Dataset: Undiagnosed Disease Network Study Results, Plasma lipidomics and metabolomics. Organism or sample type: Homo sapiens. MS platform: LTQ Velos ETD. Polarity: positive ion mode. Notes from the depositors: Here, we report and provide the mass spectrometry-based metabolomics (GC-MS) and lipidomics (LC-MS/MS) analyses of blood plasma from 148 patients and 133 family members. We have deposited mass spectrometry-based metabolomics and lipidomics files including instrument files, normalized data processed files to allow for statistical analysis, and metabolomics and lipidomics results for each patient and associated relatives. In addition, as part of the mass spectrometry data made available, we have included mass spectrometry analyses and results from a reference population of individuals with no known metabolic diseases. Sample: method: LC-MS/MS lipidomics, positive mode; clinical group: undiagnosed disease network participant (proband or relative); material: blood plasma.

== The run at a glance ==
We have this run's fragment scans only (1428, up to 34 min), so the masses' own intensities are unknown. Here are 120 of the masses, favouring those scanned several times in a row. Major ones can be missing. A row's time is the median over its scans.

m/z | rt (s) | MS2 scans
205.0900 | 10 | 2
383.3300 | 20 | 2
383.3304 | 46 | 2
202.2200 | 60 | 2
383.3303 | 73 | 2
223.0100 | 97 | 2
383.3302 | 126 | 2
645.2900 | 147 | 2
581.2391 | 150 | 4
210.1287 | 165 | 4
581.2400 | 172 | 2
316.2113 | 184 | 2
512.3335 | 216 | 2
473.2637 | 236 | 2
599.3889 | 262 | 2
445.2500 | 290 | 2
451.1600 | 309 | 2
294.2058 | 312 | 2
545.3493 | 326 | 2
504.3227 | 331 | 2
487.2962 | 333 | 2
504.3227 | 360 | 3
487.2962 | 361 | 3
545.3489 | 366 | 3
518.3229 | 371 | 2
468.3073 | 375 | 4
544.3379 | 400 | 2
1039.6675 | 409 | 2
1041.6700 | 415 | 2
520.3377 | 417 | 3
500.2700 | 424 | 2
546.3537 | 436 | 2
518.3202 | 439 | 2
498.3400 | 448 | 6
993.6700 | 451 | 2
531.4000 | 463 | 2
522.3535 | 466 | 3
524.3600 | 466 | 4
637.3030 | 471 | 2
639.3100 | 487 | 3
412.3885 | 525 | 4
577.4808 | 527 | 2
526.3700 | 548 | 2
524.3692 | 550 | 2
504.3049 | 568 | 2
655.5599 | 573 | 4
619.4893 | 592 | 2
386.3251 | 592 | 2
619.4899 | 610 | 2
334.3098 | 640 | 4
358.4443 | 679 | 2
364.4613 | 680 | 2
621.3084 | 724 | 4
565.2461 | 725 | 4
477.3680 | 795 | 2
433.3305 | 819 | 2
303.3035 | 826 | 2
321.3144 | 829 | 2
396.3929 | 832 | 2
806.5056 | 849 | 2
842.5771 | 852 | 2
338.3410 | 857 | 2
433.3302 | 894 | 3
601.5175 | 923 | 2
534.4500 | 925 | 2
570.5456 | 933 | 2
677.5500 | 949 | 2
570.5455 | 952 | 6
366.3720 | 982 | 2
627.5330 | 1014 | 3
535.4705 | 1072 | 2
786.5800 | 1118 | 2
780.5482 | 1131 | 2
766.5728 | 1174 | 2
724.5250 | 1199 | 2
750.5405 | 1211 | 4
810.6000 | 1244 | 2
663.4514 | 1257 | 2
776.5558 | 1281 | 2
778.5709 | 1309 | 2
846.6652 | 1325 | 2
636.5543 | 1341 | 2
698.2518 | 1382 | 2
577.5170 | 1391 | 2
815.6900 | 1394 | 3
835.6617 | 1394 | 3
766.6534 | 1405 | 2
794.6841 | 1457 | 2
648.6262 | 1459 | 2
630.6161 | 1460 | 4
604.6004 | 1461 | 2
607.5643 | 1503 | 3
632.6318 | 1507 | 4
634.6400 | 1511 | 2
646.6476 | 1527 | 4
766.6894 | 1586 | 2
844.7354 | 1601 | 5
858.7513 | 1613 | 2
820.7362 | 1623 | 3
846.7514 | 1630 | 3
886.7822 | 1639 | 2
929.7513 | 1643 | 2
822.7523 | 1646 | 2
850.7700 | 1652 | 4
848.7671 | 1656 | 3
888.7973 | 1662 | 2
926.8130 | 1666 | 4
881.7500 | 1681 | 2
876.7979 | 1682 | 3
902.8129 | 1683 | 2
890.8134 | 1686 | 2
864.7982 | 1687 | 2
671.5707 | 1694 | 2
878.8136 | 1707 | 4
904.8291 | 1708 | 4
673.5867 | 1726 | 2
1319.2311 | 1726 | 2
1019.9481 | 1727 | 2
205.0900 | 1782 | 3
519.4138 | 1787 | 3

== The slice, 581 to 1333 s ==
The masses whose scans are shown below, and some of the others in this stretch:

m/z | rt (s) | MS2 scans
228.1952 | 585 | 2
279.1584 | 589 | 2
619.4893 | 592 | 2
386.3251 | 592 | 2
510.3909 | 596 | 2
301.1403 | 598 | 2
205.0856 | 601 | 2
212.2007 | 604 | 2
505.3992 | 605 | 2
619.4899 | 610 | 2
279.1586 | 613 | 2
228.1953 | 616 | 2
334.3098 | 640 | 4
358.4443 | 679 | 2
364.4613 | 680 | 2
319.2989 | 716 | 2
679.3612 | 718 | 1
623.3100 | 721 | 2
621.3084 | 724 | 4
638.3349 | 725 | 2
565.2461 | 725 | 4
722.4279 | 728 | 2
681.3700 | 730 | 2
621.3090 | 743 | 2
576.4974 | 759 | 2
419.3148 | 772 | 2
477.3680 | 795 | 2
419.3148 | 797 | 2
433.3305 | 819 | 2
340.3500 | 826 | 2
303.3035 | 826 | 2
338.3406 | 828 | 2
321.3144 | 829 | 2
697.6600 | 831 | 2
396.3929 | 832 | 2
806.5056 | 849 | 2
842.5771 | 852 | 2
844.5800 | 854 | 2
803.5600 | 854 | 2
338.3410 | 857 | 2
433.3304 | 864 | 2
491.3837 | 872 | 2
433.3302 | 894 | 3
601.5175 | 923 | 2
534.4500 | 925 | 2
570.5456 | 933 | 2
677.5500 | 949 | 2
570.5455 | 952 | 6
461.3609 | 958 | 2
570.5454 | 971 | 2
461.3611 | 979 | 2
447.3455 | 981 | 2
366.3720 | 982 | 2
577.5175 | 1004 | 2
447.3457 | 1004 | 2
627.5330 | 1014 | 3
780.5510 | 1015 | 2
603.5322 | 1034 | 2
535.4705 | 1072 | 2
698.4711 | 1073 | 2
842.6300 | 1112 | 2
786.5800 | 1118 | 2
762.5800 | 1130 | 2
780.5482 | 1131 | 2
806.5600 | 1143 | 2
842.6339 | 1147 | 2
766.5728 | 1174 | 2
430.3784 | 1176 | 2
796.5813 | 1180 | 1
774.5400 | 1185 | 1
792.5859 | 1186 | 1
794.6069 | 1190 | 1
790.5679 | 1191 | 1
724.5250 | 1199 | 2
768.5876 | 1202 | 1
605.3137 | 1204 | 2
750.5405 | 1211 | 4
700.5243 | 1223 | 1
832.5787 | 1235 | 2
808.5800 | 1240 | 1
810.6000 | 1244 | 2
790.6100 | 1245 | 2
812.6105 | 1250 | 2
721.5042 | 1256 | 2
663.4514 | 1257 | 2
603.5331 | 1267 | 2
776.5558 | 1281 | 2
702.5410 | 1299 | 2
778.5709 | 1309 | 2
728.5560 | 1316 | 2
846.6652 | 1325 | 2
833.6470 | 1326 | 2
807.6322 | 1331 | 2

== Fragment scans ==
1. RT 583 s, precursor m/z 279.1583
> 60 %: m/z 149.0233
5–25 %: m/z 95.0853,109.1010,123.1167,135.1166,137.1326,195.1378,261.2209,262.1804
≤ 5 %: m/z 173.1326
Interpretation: C16H23O4+; most likely C16H22O4 as [M+H]+. No structure assigned. Confidence 0.91. Likely class: Benzene and substituted derivatives.
Peak assignments: m/z 195.1378 C12H19O2+ (C4H4O2 lost); m/z 173.1326 C13H17+ (C3H6O4 lost); m/z 149.0233 C8H5O3+ (C8H18O lost); m/z 137.1326 C10H17+ (C6H6O4 lost); m/z 135.1166 C10H15+ (C6H8O4 lost); m/z 123.1167 C9H15+ (C7H8O4 lost); m/z 109.1010 C8H13+ (C8H10O4 lost); m/z 95.0853 C7H11+ (C9H12O4 lost)

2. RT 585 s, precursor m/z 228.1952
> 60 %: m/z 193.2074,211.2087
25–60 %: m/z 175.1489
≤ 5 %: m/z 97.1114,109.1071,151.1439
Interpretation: Ion formula C13H26NO2+; adduct and structure open. A better scan would help confirm this. Much of the strong signal is not assigned to this ion.

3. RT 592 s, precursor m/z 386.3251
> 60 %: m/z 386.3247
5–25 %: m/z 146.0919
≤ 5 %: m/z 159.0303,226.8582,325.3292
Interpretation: Best ion formula, uncertain: C22H44NO4+.

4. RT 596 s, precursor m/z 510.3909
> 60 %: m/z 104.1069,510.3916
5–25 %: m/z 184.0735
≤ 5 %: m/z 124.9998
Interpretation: Probably LPC O-18:0, C26H56NO6P, as [M+H]+. Confidence 0.76.
Peak assignments: m/z 510.3916 C26H57NO6P+ (precursor); m/z 184.0735 C5H15NO4P+; m/z 124.9998 C2H6O4P+; m/z 104.1069 C5H14NO+

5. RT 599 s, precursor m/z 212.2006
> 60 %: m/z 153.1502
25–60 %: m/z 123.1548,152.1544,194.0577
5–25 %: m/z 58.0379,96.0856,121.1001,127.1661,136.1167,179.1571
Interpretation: Best ion formula, uncertain: C13H26NO+. Much of the strong signal is not assigned to this ion.

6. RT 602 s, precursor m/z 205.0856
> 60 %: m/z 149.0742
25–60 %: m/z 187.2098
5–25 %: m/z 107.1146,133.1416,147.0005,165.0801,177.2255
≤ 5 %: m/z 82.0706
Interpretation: Best ion formula, uncertain: C12H13O3+. A better scan would help confirm this. Much of the strong signal is not assigned to this ion.

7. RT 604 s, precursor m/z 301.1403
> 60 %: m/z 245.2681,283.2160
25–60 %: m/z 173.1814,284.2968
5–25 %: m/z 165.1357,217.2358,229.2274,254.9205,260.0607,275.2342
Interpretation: Best ion formula, uncertain: C16H22NaO4+. A better scan would help confirm this. Much of the strong signal is not assigned to this ion.

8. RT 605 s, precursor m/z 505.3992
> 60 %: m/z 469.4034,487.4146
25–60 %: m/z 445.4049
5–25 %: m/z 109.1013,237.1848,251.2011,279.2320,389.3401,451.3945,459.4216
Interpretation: Fragments with one fitting formula: 109.1013 C8H13+.

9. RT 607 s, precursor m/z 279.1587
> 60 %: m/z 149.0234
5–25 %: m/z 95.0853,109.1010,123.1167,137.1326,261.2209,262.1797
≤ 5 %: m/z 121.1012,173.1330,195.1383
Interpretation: C16H23O4+; most likely C16H22O4 as [M+H]+. No structure assigned. Confidence 0.98. Likely class: Benzene and substituted derivatives.
Peak assignments: m/z 195.1383 C12H19O2+ (C4H4O2 lost); m/z 173.1330 C13H17+ (C3H6O4 lost); m/z 149.0234 C8H5O3+ (C8H18O lost); m/z 137.1326 C10H17+ (C6H6O4 lost); m/z 123.1167 C9H15+ (C7H8O4 lost); m/z 109.1010 C8H13+ (C8H10O4 lost); m/z 95.0853 C7H11+ (C9H12O4 lost)

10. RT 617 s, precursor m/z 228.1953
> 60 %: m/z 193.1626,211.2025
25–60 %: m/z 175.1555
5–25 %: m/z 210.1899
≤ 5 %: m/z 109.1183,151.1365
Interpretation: Ion formula C13H26NO2+; adduct and structure open. A better scan would help confirm this. Much of the strong signal is not assigned to this ion.

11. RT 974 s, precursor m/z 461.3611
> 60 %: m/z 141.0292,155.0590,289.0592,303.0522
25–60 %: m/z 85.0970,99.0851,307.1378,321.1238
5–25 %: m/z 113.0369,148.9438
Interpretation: Best ion formula, uncertain: C29H49O4+. A better scan would help confirm this. Much of the strong signal is not assigned to this ion.

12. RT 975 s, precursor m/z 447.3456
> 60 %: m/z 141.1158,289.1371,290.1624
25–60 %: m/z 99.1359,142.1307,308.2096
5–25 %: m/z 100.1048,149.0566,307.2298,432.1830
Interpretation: Best ion formula, uncertain: C28H47O4+. A better scan would help confirm this. Much of the strong signal is not assigned to this ion.

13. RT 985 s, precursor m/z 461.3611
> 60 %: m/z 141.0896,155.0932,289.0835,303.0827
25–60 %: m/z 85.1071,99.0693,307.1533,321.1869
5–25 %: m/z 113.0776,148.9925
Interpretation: Best ion formula, uncertain: C29H49O4+. A better scan would help confirm this. Much of the strong signal is not assigned to this ion.

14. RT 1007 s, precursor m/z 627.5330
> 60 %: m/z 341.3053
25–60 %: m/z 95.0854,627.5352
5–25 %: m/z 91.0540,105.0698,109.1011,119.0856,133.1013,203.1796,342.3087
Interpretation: Best ion formula, uncertain: C41H71O4+.
Peak assignments: m/z 627.5352 C41H71O4+ (precursor); m/z 341.3053 C21H41O3+; m/z 203.1796 C15H23+; m/z 133.1013 C10H13+; m/z 119.0856 C9H11+; m/z 109.1011 C8H13+; m/z 105.0698 C8H9+; m/z 95.0854 C7H11+; m/z 91.0540 C7H7+

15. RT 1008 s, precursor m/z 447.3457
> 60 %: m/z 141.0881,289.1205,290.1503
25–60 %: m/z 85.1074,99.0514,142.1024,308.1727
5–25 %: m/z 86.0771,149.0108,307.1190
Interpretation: Best ion formula, uncertain: C28H47O4+. Much of the strong signal is not assigned to this ion.

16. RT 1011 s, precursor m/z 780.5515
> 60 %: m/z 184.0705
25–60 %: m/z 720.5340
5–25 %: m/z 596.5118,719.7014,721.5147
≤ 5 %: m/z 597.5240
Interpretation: Best ion formula, uncertain: C44H79NO8P+.

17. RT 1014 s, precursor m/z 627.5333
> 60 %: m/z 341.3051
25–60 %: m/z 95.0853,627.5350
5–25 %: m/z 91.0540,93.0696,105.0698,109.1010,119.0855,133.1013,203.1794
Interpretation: Best ion formula, uncertain: C41H71O4+.
Peak assignments: m/z 627.5350 C41H71O4+ (precursor); m/z 341.3051 C21H41O3+; m/z 203.1794 C15H23+; m/z 133.1013 C10H13+; m/z 119.0855 C9H11+; m/z 109.1010 C8H13+; m/z 105.0698 C8H9+; m/z 95.0853 C7H11+; m/z 93.0696 C7H9+; m/z 91.0540 C7H7+

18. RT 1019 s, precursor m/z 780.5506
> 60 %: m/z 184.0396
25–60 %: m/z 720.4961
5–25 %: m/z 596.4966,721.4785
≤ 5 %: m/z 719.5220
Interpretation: C44H79NO8P+; most likely C44H78NO8P as [M+H]+. No structure assigned. Confidence 0.90.
Peak assignments: m/z 721.4785 C41H70O8P+ (C3H9N lost); m/z 720.4961 C41H71NO7P+ (C3H8O lost); m/z 184.0396 C11H6NO2+

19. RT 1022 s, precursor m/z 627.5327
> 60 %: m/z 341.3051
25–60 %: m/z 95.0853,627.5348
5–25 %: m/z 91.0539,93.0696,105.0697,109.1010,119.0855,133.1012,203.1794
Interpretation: Best ion formula, uncertain: C41H71O4+.
Peak assignments: m/z 627.5348 C41H71O4+ (precursor); m/z 341.3051 C21H41O3+; m/z 203.1794 C15H23+; m/z 133.1012 C10H13+; m/z 119.0855 C9H11+; m/z 109.1010 C8H13+; m/z 105.0697 C8H9+; m/z 95.0853 C7H11+; m/z 93.0696 C7H9+; m/z 91.0539 C7H7+

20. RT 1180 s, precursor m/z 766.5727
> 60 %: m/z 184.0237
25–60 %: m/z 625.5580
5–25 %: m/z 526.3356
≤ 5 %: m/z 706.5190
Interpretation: Best ion formula, uncertain: C44H81NO7P+.

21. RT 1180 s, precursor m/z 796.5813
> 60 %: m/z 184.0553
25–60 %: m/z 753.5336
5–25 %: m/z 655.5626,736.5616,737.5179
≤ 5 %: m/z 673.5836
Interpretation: Best ion formula, uncertain: C45H83NO8P+. A better scan would help confirm this. Much of the strong signal is not assigned to this ion.

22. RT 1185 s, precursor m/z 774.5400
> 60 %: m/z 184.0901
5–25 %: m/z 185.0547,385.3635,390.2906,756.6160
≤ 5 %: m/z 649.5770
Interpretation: Best ion formula, uncertain: C45H77NO7P+.

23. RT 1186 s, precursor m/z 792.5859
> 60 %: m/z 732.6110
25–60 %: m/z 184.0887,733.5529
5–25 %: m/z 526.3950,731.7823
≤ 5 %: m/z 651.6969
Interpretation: Best ion formula, uncertain: C46H83NO7P+.

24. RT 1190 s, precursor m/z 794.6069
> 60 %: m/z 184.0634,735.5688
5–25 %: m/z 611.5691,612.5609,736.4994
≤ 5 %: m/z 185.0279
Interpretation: Best ion formula, uncertain: C46H85NO7P+. A better scan would help confirm this.

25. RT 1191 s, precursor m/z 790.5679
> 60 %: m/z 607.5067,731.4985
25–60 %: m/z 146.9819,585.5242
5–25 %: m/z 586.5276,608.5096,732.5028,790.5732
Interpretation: C44H82NNaO7P+; most likely C44H82NO7P as [M+Na]+. No structure assigned. Confidence 0.74. Likely class: Glycerophospholipids.
Peak assignments: m/z 790.5732 C44H82NNaO7P+ (precursor); m/z 731.4985 C41H73NaO7P+ (C3H9N lost); m/z 585.5242 C39H69O3+; m/z 146.9819 C2H5NaO4P+

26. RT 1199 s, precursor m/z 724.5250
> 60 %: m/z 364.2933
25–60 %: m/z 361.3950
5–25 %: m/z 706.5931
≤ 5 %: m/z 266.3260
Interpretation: Ion formula C41H75NO7P+; adduct and structure open. A better scan would help confirm this. Much of the strong signal is not assigned to this ion.

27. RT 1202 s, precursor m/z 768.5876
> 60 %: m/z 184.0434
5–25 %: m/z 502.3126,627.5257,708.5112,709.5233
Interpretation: Best ion formula, uncertain: C44H83NO7P+. Confidence 0.80.
Peak assignments: m/z 708.5112 C41H73O7P+•

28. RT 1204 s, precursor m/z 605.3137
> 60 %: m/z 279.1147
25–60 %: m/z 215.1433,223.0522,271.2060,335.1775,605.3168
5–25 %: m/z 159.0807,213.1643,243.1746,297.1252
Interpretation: C33H50O6P2, [M+H]+: Bis (2,4-di-tert-butylphenyl) pentaerythritol diphosphite or an isomer (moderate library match). CC(C)(C)c1ccc(OP2OCC3(CO2)COP(Oc2ccc(C(C)(C)C)cc2C(C)(C)C)OC3)c(C(C)(C)C)c1.
Peak assignments: m/z 605.3168 C33H51O6P2+ (precursor); m/z 335.1775 C19H28O3P+; m/z 279.1147 C15H20O3P+; m/z 271.2060 C19H27O+; m/z 243.1746 C17H23O+; m/z 223.0522 C11H12O3P+; m/z 215.1433 C15H19O+; m/z 213.1643 C16H21+; m/z 159.0807 C11H11O+

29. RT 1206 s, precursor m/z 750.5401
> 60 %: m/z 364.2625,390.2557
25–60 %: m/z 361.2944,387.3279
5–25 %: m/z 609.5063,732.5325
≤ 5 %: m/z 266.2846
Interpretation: Ion formula C43H77NO7P+; adduct and structure open. Confidence 0.96. Likely class: Glycerophospholipids. A better scan would help confirm this.
Peak assignments: m/z 732.5325 C43H75NO6P+ (H2O lost)

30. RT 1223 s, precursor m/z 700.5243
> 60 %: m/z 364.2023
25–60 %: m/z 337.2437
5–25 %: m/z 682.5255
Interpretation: Best ion formula, uncertain: C39H75NO7P+. Confidence 0.54.
Peak assignments: m/z 364.2023 C20H31NO3P+

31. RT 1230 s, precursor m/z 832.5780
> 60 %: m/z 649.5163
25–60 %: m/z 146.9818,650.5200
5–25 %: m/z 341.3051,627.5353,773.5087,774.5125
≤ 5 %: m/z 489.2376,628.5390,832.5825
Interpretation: Ion formula C46H84NNaO8P+; adduct and structure open. Confidence 0.91.
Peak assignments: m/z 832.5825 C46H84NNaO8P+ (precursor); m/z 773.5087 C43H75NaO8P+ (C3H9N lost); m/z 627.5353 C41H71O4+; m/z 489.2376 C25H39NaO6P+; m/z 341.3051 C21H41O3+; m/z 146.9818 C2H5NaO4P+

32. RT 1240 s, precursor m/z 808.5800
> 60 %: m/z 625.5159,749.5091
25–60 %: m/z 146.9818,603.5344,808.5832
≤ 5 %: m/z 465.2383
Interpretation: Best ion formula, uncertain: C44H84NNaO8P+. Confidence 0.64. Likely class: Glycerophospholipids.
Peak assignments: m/z 808.5832 C44H84NNaO8P+ (precursor); m/z 749.5091 C41H75NaO8P+ (C3H9N lost); m/z 146.9818 C2H5NaO4P+

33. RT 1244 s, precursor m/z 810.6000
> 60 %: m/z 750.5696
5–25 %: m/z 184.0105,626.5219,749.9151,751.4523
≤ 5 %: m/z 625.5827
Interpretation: Ion formula C46H85NO8P+; adduct and structure open. Much of the strong signal is not assigned to this ion.

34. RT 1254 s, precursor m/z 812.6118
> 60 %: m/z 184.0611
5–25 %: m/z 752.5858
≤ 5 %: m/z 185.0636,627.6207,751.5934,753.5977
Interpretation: Probably PC 38:3, C46H86NO8P, as [M+H]+. A better scan would help confirm this. Confidence 0.76.
Peak assignments: m/z 184.0611 C8H10NO4+

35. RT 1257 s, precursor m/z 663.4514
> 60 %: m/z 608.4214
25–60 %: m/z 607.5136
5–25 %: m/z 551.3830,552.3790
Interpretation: Ion formula C42H64O4P+; adduct and structure open. A better scan would help confirm this.

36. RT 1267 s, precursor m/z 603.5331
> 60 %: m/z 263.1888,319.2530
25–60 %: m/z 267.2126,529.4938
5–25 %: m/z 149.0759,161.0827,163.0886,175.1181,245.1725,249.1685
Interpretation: Best ion formula, uncertain: C39H71O4+. A better scan would help confirm this. Much of the strong signal is not assigned to this ion.

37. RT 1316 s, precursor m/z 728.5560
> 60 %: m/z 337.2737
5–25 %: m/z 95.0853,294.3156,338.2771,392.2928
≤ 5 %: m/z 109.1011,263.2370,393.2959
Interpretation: Ion formula C41H79NO7P+; adduct and structure open. Confidence 1.00.
Peak assignments: m/z 337.2737 C21H37O3+; m/z 294.3156 C20H40N+; m/z 109.1011 C8H13+; m/z 95.0853 C7H11+

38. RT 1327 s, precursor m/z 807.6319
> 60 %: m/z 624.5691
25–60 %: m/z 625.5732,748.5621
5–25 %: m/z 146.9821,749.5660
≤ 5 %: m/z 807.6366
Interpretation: Lipid SM 40:2;O2 (C45H89N2O6P, [M+Na]+); chains and positions are not fixed. Confidence 0.93.
Peak assignments: m/z 807.6366 C45H89N2NaO6P+ (precursor); m/z 748.5621 C42H80NNaO6P+ (C3H9N lost); m/z 146.9821 C2H5NaO4P+

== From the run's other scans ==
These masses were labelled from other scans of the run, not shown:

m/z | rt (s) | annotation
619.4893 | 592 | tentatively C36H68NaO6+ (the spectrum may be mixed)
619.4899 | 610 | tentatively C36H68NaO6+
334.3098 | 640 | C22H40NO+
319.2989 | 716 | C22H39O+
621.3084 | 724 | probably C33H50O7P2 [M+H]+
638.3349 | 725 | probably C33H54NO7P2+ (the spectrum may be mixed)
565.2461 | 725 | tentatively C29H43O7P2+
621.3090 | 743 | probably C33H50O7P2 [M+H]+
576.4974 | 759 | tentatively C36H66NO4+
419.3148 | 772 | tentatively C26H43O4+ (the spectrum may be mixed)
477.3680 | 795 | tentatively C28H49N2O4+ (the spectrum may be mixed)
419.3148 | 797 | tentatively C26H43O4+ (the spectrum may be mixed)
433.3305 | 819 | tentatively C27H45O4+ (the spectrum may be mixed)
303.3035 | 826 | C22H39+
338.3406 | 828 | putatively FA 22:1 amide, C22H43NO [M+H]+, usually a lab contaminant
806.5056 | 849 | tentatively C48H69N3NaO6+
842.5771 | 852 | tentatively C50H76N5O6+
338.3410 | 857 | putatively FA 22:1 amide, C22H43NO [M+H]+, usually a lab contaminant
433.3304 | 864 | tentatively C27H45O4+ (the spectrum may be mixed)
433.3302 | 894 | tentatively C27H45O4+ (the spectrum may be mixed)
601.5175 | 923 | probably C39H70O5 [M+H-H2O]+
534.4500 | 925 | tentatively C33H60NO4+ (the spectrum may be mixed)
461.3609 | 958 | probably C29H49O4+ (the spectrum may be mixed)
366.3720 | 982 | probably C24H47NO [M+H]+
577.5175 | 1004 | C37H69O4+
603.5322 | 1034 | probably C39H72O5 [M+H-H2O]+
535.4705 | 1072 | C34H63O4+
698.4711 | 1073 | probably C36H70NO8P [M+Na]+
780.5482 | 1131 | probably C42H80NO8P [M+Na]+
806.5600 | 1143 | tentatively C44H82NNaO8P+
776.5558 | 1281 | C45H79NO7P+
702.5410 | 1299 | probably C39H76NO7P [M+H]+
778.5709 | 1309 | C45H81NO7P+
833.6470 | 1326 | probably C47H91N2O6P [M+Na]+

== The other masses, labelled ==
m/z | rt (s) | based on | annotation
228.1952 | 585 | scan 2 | probably C13H26NO2+ (the spectrum may be mixed)
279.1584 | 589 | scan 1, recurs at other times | probably C16H22O4 [M+H]+ (perhaps background, or a peak's tail)
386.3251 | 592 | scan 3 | tentatively C22H44NO4+
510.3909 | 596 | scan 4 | likely LPC O-18:0, C26H56NO6P [M+H]+
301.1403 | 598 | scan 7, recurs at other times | tentatively C16H22NaO4+ (the spectrum may be mixed) (perhaps background, or a peak's tail)
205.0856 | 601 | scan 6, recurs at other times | tentatively C12H13O3+ (the spectrum may be mixed) (perhaps background, or a peak's tail)
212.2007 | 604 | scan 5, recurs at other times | tentatively C13H26NO+ (the spectrum may be mixed) (perhaps background, or a peak's tail)
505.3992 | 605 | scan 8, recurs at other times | unknown (perhaps background, or a peak's tail)
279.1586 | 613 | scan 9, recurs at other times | probably C16H22O4 [M+H]+ (perhaps background, or a peak's tail)
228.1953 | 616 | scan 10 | probably C13H26NO2+ (the spectrum may be mixed)
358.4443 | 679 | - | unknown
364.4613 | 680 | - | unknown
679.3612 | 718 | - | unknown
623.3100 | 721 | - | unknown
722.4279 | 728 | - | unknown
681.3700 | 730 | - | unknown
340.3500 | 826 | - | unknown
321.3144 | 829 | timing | probably [M+H-NH3]+ of the molecule that gives 338.3406 (putatively FA 22:1 amide), usually a lab contaminant
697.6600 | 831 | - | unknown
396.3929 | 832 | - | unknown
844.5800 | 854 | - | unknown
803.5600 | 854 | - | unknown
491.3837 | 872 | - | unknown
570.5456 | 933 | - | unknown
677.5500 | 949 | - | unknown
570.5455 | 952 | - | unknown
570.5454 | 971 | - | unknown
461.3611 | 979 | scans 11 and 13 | tentatively C29H49O4+ (the spectrum may be mixed)
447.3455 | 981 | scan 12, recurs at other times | tentatively C28H47O4+ (the spectrum may be mixed) (perhaps background, or a peak's tail)
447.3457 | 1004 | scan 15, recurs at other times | tentatively C28H47O4+ (the spectrum may be mixed) (perhaps background, or a peak's tail)
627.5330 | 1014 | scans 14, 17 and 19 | tentatively C41H71O4+
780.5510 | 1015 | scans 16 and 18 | probably C44H78NO8P [M+H]+
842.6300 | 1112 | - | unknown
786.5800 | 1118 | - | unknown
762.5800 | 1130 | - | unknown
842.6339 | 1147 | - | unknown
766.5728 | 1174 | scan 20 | tentatively C44H81NO7P+
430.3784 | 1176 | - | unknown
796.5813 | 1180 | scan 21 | tentatively C45H83NO8P+ (the spectrum may be mixed)
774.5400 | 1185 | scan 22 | tentatively C45H77NO7P+
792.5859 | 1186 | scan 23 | tentatively C46H83NO7P+
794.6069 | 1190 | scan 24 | tentatively C46H85NO7P+
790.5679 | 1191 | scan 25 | probably C44H82NO7P [M+Na]+
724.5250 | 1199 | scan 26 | probably C41H75NO7P+ (the spectrum may be mixed)
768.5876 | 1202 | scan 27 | tentatively C44H83NO7P+
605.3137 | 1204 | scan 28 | tentatively Bis (2,4-di-tert-butylphenyl) pentaerythritol diphosphite or an isomer, C33H50O6P2 [M+H]+, usually a lab contaminant
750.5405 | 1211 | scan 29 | probably C43H77NO7P+
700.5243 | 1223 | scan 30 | tentatively C39H75NO7P+
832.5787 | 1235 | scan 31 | C46H84NNaO8P+
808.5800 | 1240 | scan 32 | tentatively C44H84NNaO8P+
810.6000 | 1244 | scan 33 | probably C46H85NO8P+ (the spectrum may be mixed)
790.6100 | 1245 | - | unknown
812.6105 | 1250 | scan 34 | likely PC 38:3, C46H86NO8P [M+H]+
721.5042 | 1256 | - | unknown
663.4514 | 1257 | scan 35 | probably C42H64O4P+
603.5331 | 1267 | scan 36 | tentatively C39H71O4+ (the spectrum may be mixed)
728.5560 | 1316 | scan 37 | C41H79NO7P+
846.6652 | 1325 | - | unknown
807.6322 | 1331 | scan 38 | SM 40:2;O2, C45H89N2O6P [M+Na]+

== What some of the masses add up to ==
- At 828 s, 2 masses probably come from one molecule, putatively FA 22:1 amide (C22H43NO), usually a lab contaminant: 338.3406 [M+H]+ and 321.3144 [M+H-NH3]+.